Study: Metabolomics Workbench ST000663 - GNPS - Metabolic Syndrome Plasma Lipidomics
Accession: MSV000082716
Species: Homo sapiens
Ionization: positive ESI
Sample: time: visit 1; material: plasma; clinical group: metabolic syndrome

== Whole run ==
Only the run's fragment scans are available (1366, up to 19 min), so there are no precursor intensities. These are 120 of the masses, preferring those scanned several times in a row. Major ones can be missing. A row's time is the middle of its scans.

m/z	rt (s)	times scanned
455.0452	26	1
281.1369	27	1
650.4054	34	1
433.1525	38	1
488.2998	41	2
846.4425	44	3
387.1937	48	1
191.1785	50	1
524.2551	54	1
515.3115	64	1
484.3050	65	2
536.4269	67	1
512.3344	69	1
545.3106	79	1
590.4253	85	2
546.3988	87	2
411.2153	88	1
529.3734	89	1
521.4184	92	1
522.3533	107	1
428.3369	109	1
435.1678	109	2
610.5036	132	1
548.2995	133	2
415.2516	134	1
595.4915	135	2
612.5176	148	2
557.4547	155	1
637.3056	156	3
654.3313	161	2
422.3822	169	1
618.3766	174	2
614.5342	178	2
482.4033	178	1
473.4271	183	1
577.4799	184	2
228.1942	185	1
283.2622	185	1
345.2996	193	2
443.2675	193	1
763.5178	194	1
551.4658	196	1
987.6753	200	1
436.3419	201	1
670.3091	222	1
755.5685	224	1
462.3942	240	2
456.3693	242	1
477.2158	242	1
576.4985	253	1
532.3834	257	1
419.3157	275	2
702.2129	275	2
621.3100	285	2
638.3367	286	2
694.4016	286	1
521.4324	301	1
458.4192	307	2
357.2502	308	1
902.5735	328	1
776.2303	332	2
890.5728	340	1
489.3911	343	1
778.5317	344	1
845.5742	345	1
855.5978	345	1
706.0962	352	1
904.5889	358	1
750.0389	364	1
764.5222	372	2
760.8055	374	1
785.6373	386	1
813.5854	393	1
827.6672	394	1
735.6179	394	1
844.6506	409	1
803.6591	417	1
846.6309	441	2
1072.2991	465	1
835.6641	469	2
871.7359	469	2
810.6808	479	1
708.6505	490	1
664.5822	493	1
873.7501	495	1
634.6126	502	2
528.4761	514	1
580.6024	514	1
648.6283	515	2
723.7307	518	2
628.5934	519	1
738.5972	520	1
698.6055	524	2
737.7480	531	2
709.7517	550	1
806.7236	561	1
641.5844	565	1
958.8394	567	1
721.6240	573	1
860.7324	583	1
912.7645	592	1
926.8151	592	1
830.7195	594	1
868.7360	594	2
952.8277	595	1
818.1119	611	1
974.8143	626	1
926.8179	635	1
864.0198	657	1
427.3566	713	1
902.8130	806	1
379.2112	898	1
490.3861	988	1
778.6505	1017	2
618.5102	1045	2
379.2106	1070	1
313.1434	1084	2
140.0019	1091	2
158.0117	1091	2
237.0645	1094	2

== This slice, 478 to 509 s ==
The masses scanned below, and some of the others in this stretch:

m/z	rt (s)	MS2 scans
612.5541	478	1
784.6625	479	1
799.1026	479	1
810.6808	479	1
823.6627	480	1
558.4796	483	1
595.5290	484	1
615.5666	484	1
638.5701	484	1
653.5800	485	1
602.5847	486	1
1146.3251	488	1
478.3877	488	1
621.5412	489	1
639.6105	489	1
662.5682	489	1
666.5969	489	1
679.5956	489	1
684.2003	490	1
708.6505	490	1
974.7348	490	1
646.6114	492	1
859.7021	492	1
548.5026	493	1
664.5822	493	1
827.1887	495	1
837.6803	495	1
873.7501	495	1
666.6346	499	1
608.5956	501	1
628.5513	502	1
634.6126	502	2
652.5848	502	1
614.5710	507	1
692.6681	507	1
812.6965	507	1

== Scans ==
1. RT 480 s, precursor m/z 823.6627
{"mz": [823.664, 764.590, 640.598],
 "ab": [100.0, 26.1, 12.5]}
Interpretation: [M+Na]+ of SM 41:1;O2, C46H93N2O6P.
Peaks:
- 823.664 = precursor
- 764.590 = C43H84NNaO6P+ loss of C3H9N

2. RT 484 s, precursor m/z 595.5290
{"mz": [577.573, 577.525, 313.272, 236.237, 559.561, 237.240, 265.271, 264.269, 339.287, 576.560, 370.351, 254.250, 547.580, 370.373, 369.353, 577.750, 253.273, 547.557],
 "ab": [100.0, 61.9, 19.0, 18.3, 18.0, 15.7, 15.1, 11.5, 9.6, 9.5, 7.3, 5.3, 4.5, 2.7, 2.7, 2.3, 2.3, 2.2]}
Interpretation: Tentative composition C37H71O5+. Some main peaks are unassigned, so the spectrum may be mixed.

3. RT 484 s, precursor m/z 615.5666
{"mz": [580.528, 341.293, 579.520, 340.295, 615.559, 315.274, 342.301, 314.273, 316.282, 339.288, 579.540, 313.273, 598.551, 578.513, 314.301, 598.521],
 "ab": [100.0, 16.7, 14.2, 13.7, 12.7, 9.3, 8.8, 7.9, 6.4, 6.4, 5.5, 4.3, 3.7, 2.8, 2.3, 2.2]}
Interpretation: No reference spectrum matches. Candidate ion formulas, none certain: C36H75N2O5+, score 0.20.

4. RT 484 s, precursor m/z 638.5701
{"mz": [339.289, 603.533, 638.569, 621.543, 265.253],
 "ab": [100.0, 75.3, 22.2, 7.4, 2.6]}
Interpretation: Fragments are those of a diacylglycerol. Mass fits DG 18:1_18:1, C39H72O5, as [M+NH4]+.
Peaks:
- 638.569 = precursor
- 621.543 = C39H73O5+ loss of NH3
- 603.533 = C39H71O4+ loss of H2O + NH3
- 339.289 = C21H39O3+

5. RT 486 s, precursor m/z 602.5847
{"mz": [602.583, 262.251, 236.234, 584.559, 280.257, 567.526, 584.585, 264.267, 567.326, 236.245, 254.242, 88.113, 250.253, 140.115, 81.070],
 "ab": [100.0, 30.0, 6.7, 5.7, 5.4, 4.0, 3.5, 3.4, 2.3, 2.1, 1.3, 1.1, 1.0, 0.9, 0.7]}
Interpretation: The ion is C40H76NO2+. This scan alone may not settle the call.

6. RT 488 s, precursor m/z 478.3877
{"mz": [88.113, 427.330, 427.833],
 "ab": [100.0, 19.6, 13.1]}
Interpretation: Tentative composition C29H52NO4+. This scan alone may not settle the call.
Peaks:
- 88.113 = C5H14N+

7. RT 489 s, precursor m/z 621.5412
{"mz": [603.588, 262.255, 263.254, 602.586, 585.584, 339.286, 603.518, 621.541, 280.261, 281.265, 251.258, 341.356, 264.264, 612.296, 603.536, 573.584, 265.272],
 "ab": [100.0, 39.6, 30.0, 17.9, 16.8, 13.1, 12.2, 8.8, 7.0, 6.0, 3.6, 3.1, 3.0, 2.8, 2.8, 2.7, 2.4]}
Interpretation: Comes out with scan 4, and the two masses fit one molecule, C39H72O5, as [M+NH4]+ there and [M+H]+ here. The ion is then C39H73O5+.

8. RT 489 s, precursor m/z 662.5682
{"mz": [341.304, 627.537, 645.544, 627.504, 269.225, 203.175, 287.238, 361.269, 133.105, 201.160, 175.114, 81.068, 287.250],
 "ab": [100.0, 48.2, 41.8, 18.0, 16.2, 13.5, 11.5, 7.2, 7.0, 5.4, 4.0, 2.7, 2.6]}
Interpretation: Ion C41H76NO5+, likely [M+NH4]+ of C41H72O5; structure open. Class: Glycerolipids. This scan alone may not settle the call.
Peaks:
- 645.544 = C41H73O5+ loss of NH3
- 627.537 = C41H71O4+ loss of H2O + NH3
- 341.304 = C21H41O3+
- 287.238 = C20H31O+

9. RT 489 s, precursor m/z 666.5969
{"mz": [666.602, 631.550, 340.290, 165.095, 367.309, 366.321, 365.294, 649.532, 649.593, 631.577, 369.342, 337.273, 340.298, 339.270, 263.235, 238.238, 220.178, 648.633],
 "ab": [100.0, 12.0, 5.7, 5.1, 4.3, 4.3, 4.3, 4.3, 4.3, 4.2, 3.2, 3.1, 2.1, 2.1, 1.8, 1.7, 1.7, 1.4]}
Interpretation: Tentative composition C41H80NO5+. This scan alone may not settle the call.

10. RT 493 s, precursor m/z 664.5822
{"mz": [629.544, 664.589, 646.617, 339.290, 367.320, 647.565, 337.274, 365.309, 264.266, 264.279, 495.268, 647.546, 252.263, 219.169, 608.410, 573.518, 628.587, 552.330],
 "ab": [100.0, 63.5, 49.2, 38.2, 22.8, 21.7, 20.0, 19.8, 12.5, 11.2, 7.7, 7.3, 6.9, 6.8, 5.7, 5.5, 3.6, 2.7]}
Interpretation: The ion is C41H78NO5+. This scan alone may not settle the call.

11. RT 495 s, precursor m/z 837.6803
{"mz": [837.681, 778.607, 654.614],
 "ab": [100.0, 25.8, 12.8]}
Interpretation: [M+Na]+ of SM 42:1;O2, C47H95N2O6P.
Peaks:
- 837.681 = precursor
- 778.607 = C44H86NNaO6P+ loss of C3H9N

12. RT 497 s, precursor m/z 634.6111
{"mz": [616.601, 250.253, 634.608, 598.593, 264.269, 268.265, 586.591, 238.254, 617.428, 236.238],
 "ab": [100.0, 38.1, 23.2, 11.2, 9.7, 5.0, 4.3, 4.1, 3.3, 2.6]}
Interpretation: Ion C41H80NO3+, likely [M+H]+ of C41H79NO3; structure open.
Peaks:
- 634.608 = precursor
- 616.601 = C41H78NO2+ loss of H2O
- 598.593 = C41H76NO+ loss of 2 H2O
- 586.591 = C40H76NO+ loss of CH4O2
- 268.265 = C17H34NO+
- 264.269 = C18H34N+
- 250.253 = C17H32N+
- 238.254 = C16H32N+

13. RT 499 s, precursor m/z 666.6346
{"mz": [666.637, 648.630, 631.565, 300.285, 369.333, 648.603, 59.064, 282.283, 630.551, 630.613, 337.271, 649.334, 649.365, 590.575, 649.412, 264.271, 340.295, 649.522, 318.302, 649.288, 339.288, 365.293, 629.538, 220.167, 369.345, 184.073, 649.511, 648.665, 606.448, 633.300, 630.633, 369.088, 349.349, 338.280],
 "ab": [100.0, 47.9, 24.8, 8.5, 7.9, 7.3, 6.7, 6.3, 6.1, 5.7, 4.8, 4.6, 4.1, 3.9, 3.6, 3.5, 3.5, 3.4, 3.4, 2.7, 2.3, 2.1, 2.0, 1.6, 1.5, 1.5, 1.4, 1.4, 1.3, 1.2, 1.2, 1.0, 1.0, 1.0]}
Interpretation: The ion is C42H84NO4+. This scan alone may not settle the call.

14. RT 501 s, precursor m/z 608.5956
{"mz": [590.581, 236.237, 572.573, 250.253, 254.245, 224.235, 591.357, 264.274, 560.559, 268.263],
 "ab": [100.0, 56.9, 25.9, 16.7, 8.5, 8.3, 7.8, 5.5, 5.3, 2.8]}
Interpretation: The ion is C39H78NO3+. This scan alone may not settle the call.

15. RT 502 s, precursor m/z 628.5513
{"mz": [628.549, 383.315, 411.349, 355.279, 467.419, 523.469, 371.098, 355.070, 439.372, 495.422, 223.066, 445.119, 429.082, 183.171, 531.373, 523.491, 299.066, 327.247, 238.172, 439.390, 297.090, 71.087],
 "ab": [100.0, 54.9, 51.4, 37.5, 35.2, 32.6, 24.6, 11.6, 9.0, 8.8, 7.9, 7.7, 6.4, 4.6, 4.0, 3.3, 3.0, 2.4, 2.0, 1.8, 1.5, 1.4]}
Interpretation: The ion is C37H74NO6+. This scan alone may not settle the call.

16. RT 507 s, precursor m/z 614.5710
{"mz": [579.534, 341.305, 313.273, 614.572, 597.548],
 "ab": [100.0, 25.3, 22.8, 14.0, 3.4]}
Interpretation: Ion C37H76NO5+, likely [M+NH4]+ of C37H72O5; structure open.
Peaks:
- 614.572 = precursor
- 579.534 = C37H71O4+ loss of H2O + NH3
- 341.305 = C21H41O3+
- 313.273 = C19H37O3+

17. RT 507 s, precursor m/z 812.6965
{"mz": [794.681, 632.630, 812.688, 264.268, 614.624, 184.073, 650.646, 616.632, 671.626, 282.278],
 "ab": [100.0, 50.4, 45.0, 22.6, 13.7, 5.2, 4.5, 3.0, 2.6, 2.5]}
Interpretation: The ion is C48H94NO8+.

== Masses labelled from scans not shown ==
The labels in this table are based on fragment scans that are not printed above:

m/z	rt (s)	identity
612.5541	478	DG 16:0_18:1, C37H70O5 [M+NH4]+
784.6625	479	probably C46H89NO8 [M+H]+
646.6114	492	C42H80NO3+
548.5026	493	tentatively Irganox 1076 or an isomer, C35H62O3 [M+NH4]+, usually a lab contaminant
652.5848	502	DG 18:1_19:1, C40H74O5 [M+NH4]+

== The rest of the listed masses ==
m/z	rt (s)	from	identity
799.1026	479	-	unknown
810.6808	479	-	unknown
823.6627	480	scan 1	SM 41:1;O2, C46H93N2O6P [M+Na]+
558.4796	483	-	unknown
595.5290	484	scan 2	tentatively C37H71O5+ (the spectrum may be mixed)
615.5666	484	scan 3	unknown
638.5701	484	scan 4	DG 18:1_18:1, C39H72O5 [M+NH4]+
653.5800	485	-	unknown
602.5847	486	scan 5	probably C40H76NO2+
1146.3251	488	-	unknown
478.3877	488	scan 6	tentatively C29H52NO4+
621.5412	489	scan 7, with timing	probably [M+H]+ of the molecule that gives 638.5701 (DG 18:1_18:1)
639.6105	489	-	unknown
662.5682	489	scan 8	probably C41H72O5 [M+NH4]+
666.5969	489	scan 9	tentatively C41H80NO5+
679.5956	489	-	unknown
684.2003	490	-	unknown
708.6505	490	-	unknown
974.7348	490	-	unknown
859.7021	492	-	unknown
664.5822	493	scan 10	probably C41H78NO5+
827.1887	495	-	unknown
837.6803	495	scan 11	SM 42:1;O2, C47H95N2O6P [M+Na]+
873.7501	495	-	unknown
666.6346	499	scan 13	probably C42H84NO4+
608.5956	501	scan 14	probably C39H78NO3+
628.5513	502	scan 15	probably C37H74NO6+
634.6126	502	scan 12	probably C41H79NO3 [M+H]+
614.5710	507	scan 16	probably C37H72O5 [M+NH4]+
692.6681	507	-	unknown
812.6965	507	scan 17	probably C48H94NO8+

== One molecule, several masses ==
- At 484 s, 2 masses probably come from one molecule, DG 18:1_18:1 (C39H72O5): 638.5701 [M+NH4]+ and 621.5412 [M+H]+.